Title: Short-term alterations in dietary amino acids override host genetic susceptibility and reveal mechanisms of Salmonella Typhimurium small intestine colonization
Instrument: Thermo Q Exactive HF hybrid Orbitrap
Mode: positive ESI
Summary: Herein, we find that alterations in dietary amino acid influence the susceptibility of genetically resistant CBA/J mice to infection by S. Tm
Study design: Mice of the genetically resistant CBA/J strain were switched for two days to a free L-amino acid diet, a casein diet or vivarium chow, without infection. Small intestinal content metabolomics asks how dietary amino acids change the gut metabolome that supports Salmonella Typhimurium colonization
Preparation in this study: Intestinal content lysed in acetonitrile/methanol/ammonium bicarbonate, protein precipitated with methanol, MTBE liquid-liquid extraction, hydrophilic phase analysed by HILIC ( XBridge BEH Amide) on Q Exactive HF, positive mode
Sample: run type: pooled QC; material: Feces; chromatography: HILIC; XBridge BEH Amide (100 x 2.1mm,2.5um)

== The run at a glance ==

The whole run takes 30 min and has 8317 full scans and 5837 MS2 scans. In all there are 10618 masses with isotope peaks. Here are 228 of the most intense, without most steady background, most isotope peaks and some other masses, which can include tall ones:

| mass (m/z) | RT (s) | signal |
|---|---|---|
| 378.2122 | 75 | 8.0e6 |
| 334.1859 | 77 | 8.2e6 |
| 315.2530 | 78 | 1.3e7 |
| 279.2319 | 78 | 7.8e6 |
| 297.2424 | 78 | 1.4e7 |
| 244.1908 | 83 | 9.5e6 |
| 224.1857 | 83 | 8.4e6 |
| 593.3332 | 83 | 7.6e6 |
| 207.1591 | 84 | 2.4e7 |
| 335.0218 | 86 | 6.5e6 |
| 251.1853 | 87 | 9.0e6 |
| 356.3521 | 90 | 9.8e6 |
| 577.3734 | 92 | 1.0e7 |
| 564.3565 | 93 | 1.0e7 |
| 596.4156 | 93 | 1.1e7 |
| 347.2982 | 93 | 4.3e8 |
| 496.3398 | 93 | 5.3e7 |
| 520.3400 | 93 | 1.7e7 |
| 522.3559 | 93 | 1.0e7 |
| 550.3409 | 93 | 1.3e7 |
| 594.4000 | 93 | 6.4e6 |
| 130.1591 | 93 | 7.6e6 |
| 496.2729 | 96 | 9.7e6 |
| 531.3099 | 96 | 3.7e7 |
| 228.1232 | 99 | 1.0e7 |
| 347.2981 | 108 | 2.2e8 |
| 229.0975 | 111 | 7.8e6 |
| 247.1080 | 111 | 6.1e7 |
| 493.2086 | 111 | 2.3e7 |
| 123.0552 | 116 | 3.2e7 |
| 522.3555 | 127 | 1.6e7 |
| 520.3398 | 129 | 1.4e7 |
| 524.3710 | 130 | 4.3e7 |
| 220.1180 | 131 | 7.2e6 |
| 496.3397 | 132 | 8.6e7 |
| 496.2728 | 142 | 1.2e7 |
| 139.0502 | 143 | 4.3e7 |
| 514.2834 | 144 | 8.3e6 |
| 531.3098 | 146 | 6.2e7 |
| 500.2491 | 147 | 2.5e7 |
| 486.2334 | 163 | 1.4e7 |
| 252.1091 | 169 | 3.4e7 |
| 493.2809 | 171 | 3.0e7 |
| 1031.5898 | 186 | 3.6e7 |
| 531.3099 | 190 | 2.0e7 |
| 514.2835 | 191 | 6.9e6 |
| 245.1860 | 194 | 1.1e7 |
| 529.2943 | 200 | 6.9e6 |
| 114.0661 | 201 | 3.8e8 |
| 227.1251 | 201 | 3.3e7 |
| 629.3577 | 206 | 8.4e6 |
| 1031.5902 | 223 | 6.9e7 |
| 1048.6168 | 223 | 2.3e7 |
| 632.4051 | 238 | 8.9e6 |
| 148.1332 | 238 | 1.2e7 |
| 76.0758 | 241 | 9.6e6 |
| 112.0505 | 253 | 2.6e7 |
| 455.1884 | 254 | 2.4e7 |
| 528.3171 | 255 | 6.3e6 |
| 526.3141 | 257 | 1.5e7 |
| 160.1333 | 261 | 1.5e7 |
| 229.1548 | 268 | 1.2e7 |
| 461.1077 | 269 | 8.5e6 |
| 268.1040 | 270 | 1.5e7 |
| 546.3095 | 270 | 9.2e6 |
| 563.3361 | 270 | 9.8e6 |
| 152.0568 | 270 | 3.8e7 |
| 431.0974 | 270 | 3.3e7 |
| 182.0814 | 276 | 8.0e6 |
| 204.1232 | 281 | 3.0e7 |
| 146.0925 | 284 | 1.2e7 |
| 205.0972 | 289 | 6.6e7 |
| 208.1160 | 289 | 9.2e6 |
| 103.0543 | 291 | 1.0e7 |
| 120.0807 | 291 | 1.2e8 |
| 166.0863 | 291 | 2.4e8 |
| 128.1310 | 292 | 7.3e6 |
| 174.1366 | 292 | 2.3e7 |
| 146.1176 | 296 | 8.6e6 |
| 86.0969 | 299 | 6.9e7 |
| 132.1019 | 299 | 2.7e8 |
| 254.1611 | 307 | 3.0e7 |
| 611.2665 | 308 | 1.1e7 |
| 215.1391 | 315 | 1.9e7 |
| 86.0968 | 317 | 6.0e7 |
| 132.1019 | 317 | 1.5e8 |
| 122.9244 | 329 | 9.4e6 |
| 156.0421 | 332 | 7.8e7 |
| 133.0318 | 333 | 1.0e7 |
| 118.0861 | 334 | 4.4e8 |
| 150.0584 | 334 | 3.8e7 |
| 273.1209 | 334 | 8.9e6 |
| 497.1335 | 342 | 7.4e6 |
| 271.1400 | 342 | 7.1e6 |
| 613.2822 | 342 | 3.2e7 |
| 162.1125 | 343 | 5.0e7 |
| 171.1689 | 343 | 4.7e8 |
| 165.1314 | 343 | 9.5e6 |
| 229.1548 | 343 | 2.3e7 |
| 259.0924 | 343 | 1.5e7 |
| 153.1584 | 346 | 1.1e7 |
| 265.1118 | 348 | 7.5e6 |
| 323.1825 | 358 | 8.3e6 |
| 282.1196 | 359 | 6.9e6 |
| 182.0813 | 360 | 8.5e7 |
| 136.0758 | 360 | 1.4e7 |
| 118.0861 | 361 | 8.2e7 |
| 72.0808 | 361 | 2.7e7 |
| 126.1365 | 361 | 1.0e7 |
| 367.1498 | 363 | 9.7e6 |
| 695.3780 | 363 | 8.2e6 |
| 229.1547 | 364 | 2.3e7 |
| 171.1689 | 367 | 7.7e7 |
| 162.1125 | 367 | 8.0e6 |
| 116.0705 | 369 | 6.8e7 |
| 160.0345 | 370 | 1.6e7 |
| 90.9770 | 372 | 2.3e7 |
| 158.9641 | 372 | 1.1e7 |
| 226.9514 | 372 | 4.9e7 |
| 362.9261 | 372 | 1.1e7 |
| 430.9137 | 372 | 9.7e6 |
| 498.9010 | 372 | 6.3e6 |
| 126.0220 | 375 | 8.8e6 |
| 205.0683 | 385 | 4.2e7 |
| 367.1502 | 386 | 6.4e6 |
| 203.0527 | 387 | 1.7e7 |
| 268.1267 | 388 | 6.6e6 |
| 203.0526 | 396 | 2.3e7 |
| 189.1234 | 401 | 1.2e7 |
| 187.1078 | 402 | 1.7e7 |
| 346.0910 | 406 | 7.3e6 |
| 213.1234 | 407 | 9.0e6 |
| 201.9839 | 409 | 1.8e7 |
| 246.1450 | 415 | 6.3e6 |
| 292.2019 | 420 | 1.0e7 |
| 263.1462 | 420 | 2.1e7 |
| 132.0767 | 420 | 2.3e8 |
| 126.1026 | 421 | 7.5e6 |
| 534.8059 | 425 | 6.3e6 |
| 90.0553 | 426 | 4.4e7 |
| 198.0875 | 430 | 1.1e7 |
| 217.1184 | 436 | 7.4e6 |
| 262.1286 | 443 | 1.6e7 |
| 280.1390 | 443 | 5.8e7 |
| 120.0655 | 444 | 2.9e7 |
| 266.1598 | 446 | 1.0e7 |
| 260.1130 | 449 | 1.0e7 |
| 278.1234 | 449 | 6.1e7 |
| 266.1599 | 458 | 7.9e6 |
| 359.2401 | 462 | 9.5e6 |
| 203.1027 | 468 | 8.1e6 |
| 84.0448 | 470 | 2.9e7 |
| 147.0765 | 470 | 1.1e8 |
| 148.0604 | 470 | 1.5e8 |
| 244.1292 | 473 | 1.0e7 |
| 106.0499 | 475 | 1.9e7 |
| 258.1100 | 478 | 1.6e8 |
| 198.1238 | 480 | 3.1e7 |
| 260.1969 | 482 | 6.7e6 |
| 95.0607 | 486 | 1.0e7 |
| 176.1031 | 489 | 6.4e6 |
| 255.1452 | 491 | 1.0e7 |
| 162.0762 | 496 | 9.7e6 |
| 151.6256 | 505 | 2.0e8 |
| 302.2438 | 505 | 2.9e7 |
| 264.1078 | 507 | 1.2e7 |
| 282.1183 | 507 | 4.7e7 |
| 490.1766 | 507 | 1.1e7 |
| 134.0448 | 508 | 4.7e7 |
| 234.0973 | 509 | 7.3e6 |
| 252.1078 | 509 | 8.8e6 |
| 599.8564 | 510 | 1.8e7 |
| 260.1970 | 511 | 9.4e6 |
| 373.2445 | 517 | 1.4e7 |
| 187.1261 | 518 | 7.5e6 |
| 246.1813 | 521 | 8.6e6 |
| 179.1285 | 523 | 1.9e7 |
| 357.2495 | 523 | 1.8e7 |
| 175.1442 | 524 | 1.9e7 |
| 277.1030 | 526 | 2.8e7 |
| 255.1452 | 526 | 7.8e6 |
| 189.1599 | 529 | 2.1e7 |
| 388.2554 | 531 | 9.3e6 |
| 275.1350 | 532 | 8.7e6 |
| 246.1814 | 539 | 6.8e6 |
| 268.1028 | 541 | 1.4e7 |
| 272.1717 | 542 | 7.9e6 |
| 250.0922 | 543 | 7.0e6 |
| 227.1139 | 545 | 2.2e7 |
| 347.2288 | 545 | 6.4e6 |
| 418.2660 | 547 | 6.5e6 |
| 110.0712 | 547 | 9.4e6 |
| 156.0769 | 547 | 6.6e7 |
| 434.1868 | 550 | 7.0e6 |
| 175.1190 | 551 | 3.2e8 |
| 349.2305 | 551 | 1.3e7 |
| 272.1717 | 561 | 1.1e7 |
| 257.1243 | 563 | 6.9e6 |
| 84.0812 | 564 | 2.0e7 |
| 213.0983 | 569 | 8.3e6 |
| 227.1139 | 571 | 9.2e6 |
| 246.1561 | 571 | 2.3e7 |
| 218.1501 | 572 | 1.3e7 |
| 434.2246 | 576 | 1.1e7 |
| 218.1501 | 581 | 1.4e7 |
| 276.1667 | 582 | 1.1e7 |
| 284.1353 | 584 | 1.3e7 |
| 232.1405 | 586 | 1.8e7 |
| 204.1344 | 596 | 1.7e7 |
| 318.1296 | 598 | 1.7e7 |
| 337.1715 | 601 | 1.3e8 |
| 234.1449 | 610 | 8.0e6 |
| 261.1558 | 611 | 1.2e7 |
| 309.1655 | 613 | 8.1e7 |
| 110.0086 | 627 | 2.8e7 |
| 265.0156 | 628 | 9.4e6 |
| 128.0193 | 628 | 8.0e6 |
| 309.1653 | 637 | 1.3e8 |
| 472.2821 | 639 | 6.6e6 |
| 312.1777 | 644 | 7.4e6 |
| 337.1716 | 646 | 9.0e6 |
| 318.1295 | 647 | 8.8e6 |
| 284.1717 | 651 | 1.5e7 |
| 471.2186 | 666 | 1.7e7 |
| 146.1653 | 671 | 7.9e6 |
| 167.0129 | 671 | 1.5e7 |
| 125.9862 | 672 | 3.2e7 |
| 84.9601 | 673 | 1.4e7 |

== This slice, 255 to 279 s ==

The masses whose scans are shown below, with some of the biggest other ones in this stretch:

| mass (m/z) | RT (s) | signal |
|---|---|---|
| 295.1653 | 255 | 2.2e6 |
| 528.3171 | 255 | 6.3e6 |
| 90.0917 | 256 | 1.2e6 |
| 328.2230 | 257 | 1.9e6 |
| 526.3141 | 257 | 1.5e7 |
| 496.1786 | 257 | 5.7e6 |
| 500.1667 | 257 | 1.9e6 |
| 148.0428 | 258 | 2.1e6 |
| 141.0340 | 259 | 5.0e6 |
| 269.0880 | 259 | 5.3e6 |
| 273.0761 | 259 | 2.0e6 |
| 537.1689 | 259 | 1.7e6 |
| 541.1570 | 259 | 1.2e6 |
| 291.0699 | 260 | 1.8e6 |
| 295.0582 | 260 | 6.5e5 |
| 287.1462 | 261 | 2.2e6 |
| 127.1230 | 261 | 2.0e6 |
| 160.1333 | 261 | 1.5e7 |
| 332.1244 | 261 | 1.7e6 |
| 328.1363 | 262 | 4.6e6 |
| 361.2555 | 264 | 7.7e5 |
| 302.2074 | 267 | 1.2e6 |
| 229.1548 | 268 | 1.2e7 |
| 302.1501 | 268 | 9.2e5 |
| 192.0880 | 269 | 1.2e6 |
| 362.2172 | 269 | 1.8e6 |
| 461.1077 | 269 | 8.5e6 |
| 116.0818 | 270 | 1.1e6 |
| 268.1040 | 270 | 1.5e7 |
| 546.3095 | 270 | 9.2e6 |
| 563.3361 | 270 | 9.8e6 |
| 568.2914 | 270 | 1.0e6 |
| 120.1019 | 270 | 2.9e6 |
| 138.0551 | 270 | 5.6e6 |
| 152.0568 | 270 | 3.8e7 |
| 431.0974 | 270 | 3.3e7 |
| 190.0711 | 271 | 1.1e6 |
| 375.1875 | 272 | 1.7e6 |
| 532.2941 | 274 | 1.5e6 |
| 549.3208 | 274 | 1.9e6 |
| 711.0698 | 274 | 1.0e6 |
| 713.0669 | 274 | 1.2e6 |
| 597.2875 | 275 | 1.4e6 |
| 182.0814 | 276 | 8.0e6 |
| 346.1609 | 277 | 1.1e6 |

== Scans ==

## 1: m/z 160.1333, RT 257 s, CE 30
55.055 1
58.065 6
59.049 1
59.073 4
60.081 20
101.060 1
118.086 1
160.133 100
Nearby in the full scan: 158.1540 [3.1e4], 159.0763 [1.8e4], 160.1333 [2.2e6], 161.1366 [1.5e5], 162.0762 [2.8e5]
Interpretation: Composition C8H18NO2+; not identified further.
Peak assignments:
  160.133 C8H18NO2+ precursor
  60.081 C3H10N+
  59.049 C3H7O+
  58.065 C3H8N+

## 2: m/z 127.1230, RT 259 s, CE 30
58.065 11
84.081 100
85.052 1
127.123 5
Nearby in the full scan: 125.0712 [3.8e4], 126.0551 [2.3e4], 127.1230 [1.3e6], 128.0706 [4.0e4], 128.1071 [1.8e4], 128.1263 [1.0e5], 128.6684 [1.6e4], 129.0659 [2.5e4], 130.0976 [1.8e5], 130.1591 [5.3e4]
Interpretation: C7H15N2+; most likely C7H14N2 as [M+H]+. No structure assigned.
Peak assignments:
  127.123 C7H15N2+ precursor
  84.081 C5H10N+ (C2H5N lost)
  58.065 C3H8N+ (C4H7N lost)

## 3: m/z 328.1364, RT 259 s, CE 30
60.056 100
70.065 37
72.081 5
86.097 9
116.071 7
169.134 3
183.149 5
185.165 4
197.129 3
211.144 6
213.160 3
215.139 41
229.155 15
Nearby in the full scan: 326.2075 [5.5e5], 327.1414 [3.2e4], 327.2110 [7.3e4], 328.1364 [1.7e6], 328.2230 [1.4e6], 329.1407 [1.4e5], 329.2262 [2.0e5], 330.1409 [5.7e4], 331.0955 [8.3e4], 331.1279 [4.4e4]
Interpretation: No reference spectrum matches. Formula: undetermined. Small ions: 116.071 C5H10NO2+, 86.097 C5H12N+, 72.081 C4H10N+, 70.065 C4H8N+. Commonly read as 70.065 (proline immonium), though other structures fit.

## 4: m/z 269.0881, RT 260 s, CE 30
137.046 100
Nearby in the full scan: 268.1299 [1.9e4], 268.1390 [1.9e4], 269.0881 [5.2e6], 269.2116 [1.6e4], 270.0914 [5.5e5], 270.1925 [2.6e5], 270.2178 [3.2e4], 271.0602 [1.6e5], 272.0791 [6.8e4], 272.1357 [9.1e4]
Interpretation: Likely Inosine, O=c1nc[nH]c2c1ncn2C1OC(CO)C(O)C1O (C10H12N4O5, [M+H]+). Likely class: Purine nucleosides. This scan alone may not settle the call.
Structure candidates for C10H12N4O5 [M+H]+, most likely first:
  Inosine, O=c1nc[nH]c2c1ncn2C1OC(CO)C(O)C1O (75%)
  Allopurinol riboside, OCC1OC(n2ncc3c(O)ncnc32)C(O)C1O (3%)
  none of these (22%)
Peak assignments:
  137.046 C5H5N4O+ from *n1cnc2c(=O)nc[nH]c21

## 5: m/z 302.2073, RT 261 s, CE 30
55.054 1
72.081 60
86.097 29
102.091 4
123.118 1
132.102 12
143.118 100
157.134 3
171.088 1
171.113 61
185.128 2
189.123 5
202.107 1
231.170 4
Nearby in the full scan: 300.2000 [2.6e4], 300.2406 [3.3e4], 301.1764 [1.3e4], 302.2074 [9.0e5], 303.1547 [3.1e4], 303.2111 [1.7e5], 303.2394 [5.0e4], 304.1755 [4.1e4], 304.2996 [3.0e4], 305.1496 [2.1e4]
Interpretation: C14H28N3O4+; most likely C14H27N3O4 as [M+H]+. No structure assigned.
Structure candidates for C14H27N3O4 [M+H]+, most likely first:
  Ala-Val-Ile, CCC(C)C(NC(=O)C(NC(=O)C(C)N)C(C)C)C(=O)O (9%)
  Ala-Val-Leu, CC(C)CC(NC(=O)C(NC(=O)C(C)N)C(C)C)C(=O)O (9%)
  none of these (82%)
Peak assignments:
  231.170 C11H23N2O3+ (C3H5NO lost)
  189.123 C8H17N2O3+
  171.113 C8H15N2O2+
  143.118 C7H15N2O+
  132.102 C6H14NO2+
  102.091 C5H12NO+
  86.097 C5H12N+
  72.081 C4H10N+

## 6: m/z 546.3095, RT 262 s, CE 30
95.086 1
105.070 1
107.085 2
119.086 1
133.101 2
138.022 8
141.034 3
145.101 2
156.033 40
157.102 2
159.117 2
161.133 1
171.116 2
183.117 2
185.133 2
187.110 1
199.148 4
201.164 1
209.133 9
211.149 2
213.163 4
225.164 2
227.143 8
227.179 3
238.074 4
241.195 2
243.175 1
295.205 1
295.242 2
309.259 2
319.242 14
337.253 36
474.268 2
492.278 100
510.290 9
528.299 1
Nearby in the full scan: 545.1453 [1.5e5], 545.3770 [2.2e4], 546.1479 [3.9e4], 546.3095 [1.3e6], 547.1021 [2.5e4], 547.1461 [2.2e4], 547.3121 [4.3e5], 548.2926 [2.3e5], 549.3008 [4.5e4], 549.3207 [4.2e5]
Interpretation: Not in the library, but it fragments like a known compound (CC(CCC(=O)NC(CS(=O)(=O)O)C(=O)O)C1CCC2C3C(O)CC4CC(O)CCC4(C)C3CC(O)C12C) offset by -13.9793 = +H2 -O. 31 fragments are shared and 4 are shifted. That gives C27H47NO8S ([M+H]+). Most simply a carbonyl reduced to CH2, position undetermined. Treat the relationship as a lead only.
Peak assignments:
  510.290 C27H44NO6S+ (2 H2O lost)
  492.278 C27H42NO5S+ (3 H2O lost)
  337.253 C24H33O+
  319.242 C24H31+
  295.242 C22H31+
  295.205 C21H27O+
  243.175 C17H23O+
  241.195 C18H25+
  238.074 C8H16NO5S+
  227.179 C17H23+
  227.143 C16H19O+
  225.164 C17H21+
  213.163 C16H21+
  211.149 C16H19+
  209.133 C16H17+
  201.164 C15H21+
  199.148 C15H19+
  185.133 C14H17+
  183.117 C14H15+
  171.116 C13H15+
  161.133 C12H17+
  159.117 C12H15+
  157.102 C12H13+
  156.033 C3H10NO4S+
  145.101 C11H13+
  133.101 C10H13+
  107.085 C8H11+

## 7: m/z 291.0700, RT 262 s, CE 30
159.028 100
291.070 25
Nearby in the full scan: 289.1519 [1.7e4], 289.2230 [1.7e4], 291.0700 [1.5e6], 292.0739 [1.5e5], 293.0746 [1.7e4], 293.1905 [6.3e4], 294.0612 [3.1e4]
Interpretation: Appears at about the same time as scan 4, and the two masses fit one molecule, C10H12N4O5, as [M+H]+ there and [M+Na]+ here. Likely Inosine, O=c1nc[nH]c2c1ncn2C1OC(CO)C(O)C1O (C10H12N4O5, [M+Na]+). This ion alone may not settle the call.
Peak assignments:
  291.070 C10H12N4NaO5+ precursor
  159.028 C5H4N4NaO+

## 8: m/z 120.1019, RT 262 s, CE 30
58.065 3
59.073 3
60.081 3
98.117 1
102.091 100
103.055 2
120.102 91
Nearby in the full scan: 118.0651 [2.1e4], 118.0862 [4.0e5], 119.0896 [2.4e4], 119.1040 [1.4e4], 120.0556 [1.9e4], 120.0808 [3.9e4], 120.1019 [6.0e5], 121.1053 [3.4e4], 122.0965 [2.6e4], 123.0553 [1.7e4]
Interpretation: Composition C5H14NO2+; not identified further.
Structure candidates for C5H13NO2 [M+H]+, most likely first:
  1-hydroxy-2-(trimethylazaniumyl)ethanolate, C[N+](C)(C)CC([O-])O (47%)
  none of these (53%)
Peak assignments:
  120.102 C5H14NO2+ precursor
  102.091 C5H12NO+ (H2O lost)

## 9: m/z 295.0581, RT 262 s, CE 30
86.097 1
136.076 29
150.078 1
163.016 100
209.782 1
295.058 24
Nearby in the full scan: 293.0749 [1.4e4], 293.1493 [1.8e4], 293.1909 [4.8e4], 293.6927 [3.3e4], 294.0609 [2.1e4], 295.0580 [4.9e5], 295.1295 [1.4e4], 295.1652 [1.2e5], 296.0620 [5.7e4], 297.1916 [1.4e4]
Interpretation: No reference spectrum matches. Formula: undetermined. Neutral losses: C5H8O4 to 163.016. Small ions: 136.076 C8H10NO+. Commonly read as 136.076 (tyrosine immonium), though other structures fit.

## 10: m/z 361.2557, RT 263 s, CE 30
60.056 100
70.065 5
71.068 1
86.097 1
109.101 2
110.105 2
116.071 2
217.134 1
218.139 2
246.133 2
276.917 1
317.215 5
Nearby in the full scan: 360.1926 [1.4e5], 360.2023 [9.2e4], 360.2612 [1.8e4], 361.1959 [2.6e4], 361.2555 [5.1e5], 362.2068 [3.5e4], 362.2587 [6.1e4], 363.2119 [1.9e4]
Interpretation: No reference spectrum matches. Formula: undetermined.

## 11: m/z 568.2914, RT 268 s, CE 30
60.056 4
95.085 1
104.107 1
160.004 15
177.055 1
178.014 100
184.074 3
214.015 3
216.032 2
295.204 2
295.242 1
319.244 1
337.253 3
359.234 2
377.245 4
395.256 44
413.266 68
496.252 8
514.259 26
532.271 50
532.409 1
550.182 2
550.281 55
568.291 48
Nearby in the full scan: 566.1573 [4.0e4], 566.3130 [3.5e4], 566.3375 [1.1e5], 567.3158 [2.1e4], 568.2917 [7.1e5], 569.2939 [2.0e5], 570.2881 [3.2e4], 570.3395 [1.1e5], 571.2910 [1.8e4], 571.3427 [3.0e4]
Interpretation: Appears at about the same time as scan 6, and the two masses fit one molecule, C27H47NO8S, as [M+H]+ there and [M+Na]+ here. [M+Na]+ of C27H47NO8S; best candidate, uncertain: CC(CCC(=O)NC(CO)CS(=O)(=O)O)C1CCC2C3C(O)CC4CC(O)CCC4(C)C3CC(O)C12C.
Structure candidates for C27H47NO8S [M+Na]+, most likely first:
  CC(CCC(=O)NC(CO)CS(=O)(=O)O)C1CCC2C3C(O)CC4CC(O)CCC4(C)C3CC(O)C12C (70%)
  none of these (30%)
Peak assignments:
  568.291 C27H47NNaO8S+ precursor
  550.281 C27H45NNaO7S+ (H2O lost)
  413.266 C24H38NaO4+

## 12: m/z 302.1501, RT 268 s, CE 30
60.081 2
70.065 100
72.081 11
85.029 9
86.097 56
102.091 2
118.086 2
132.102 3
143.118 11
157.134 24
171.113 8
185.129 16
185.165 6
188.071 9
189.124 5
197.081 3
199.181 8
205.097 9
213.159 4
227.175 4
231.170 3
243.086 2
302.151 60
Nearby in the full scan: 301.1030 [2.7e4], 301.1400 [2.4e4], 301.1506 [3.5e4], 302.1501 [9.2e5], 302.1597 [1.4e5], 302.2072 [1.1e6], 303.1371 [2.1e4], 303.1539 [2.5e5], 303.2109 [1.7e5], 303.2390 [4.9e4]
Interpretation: Best ion formula, uncertain: C16H20N3O3+. This spectrum alone may not be enough to confirm it. The spectrum may be mixed.
Structure candidates for C16H19N3O3 [M+H]+, most likely first:
  prolyltryptophan, O=C(O)C(Cc1c[nH]c2ccccc12)NC(=O)C1CCCN1 (51%)
  none of these (49%)
Peak assignments:
  302.151 C16H20N3O3+ precursor
  205.097 C11H13N2O2+ (C5H7NO lost)
  188.071 C11H10NO2+
  171.113 C8H15N2O2+
  143.118 C7H15N2O+
  86.097 C5H12N+
  85.029 C4H5O2+
  72.081 C4H10N+
  70.065 C4H8N+

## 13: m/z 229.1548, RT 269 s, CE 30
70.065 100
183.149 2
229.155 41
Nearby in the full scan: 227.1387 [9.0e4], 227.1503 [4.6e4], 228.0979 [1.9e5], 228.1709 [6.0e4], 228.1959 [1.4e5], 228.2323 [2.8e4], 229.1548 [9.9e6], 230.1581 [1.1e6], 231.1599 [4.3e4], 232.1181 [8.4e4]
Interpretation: Tentatively Pro-ile, CCC(C)C(NC(=O)C1CCCN1)C(=O)O or a related isomer (C11H20N2O3, [M+H]+).
Structure candidates for C11H20N2O3 [M+H]+, most likely first:
  Pro-ile, CCC(C)C(NC(=O)C1CCCN1)C(=O)O (37%)
  none of these (63%)
Peak assignments:
  229.155 C11H21N2O3+ precursor
  70.065 C4H8N+

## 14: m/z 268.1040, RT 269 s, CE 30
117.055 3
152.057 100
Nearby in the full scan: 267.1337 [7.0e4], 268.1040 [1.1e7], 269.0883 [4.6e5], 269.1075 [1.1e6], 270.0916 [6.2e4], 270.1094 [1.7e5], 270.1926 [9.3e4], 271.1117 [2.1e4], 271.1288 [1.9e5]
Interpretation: Likely 2'-Deoxyguanosine, N=c1nc(O)c2ncn(C3CC(O)C(CO)O3)c2[nH]1 (C10H13N5O4, [M+H]+). Likely class: Purine nucleosides.
Structure candidates for C10H13N5O4 [M+H]+, most likely first:
  2'-Deoxyguanosine, N=c1nc(O)c2ncn(C3CC(O)C(CO)O3)c2[nH]1 (81%)
  Nc1nc(=O)[nH]c2c1ncn2C1CC(O)C(CO)O1 (5%)
  none of these (14%)
Peak assignments:
  152.057 C5H6N5O+ from *n1cnc2c(O)nc(=N)[nH]c21

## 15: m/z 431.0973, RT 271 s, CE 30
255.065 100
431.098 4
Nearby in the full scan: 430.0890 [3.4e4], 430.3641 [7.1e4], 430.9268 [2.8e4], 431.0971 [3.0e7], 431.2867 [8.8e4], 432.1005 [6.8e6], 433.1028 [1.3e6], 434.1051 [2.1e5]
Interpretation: C21H19O10+; most likely C21H18O10 as [M+H]+. No structure assigned. This scan alone may not settle the call.
Peak assignments:
  431.098 C21H19O10+ precursor
  255.065 C15H11O4+

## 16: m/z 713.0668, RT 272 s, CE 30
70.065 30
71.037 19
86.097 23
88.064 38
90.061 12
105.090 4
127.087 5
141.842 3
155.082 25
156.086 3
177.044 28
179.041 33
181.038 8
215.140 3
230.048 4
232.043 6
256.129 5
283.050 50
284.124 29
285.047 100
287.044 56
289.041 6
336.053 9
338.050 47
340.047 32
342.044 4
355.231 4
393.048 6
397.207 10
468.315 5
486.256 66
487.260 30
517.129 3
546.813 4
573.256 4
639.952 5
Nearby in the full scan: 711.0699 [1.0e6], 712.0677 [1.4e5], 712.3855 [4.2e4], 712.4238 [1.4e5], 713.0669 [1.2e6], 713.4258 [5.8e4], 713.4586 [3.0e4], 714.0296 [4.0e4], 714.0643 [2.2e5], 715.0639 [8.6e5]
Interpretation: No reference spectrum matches. Formula: undetermined. Small ions: 155.082 C7H11N2O2+, 70.065 C4H8N+. Commonly read as 70.065 (proline immonium), though other structures fit.

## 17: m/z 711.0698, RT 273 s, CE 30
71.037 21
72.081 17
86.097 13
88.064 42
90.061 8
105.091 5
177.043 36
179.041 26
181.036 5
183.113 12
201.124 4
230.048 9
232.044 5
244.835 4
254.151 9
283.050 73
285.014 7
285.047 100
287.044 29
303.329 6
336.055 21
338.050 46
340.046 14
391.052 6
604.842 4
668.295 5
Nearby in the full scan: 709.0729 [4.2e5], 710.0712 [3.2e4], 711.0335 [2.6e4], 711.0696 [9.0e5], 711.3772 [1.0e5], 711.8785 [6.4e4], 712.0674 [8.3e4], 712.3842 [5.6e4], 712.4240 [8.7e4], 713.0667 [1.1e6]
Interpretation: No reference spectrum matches. Formula: undetermined. Small ions: 86.097 C5H12N+, 72.081 C4H10N+.

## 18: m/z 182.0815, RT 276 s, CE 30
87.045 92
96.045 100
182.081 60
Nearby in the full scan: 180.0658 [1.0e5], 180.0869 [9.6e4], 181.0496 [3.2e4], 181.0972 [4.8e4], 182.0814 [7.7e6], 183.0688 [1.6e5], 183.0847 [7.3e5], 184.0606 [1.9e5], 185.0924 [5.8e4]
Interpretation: Composition C9H12NO3+; not identified further.
Structure candidates for C9H11NO3 [M+H]+, most likely first:
  4-(4-oxo-1-pyridinyl)butanoic acid, O=C(O)CCCn1ccc(=O)cc1 (37%)
  O=C([O-])CCC[n+]1cccc(O)c1 (in silico) (3%)
  none of these (60%)
Peak assignments:
  182.081 C9H12NO3+ precursor
  96.045 C5H6NO+ (C4H6O2 lost)
  87.045 C4H7O2+ (C5H5NO lost)

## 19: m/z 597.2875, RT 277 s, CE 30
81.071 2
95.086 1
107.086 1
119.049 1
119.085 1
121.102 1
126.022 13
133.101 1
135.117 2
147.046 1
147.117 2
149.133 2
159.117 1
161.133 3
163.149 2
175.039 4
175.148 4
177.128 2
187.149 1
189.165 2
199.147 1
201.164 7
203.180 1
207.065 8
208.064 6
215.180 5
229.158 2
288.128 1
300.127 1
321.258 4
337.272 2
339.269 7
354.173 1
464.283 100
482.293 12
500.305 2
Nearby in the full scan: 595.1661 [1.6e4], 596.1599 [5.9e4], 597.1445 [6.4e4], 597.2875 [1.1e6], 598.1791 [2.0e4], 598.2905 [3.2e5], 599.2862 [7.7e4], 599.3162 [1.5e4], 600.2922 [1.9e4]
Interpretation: Composition C26H49N2O9S2+; not identified further.

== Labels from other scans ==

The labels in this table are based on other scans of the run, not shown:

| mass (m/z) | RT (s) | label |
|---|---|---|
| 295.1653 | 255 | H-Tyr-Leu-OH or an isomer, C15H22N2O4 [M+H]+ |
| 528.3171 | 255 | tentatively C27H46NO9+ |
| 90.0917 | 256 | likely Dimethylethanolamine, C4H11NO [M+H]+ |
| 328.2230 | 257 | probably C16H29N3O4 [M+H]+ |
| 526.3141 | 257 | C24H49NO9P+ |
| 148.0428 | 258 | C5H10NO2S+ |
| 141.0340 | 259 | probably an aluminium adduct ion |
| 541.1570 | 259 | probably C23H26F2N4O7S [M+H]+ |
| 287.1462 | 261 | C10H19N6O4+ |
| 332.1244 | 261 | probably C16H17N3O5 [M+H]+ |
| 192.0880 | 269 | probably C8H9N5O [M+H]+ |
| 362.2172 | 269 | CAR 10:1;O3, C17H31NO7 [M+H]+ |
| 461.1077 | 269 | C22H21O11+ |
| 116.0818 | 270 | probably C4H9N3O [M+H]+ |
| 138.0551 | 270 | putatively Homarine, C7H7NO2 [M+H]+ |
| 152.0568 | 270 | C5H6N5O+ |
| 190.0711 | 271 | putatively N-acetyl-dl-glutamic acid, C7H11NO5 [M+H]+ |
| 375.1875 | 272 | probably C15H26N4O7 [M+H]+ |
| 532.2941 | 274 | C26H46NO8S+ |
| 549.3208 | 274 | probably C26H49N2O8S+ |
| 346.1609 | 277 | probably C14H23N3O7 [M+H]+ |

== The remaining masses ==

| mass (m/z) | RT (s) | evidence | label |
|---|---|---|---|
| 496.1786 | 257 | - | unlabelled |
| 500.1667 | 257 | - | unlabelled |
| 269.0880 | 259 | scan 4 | likely Inosine, C10H12N4O5 [M+H]+ |
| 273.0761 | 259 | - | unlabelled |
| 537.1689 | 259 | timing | probably [2M+H]+ of the molecule that gives 269.0880 (likely Inosine) |
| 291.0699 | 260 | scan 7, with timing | probably [M+Na]+ of the molecule that gives 269.0880 (likely Inosine) |
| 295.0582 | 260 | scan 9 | unlabelled |
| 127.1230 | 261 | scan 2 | probably C7H14N2 [M+H]+ |
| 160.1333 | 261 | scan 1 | C8H18NO2+ |
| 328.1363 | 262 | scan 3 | unlabelled |
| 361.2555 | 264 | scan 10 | unlabelled |
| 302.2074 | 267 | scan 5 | probably C14H27N3O4 [M+H]+ |
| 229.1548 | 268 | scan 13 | tentatively Pro-ile or an isomer, C11H20N2O3 [M+H]+ |
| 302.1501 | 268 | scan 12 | tentatively C16H20N3O3+ (the spectrum may be mixed) |
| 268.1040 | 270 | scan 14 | likely 2'-Deoxyguanosine, C10H13N5O4 [M+H]+ |
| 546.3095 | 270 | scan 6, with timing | probably [M+H]+ of the molecule that gives 568.2914 (C27H47NO8S) |
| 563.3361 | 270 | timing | probably [M+NH4]+ of the molecule that gives 568.2914 (C27H47NO8S) |
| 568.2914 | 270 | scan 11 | tentatively CC(CCC(=O)NC(CO)CS(=O)(=O)O)C1CCC2C3C(O)CC4CC(O)CCC4(C)C3CC(O)C12C, C27H47NO8S [M+Na]+ |
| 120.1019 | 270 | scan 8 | C5H14NO2+ |
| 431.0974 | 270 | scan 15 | probably C21H18O10 [M+H]+ |
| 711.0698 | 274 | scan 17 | unlabelled |
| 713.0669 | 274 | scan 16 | unlabelled |
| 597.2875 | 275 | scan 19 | probably C26H49N2O9S2+ |
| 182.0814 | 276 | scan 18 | C9H12NO3+ |

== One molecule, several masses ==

- At 259 s, 3 masses probably come from one molecule, likely Inosine (C10H12N4O5): 269.0880 [M+H]+, 291.0699 [M+Na]+ and 537.1689 [2M+H]+.
- At 270 s, 3 masses probably come from one molecule, tentatively CC(CCC(=O)NC(CO)CS(=O)(=O)O)C1CCC2C3C(O)CC4CC(O)CCC4(C)C3CC(O)C12C (C27H47NO8S): 568.2914 [M+Na]+, 546.3095 [M+H]+ and 563.3361 [M+NH4]+.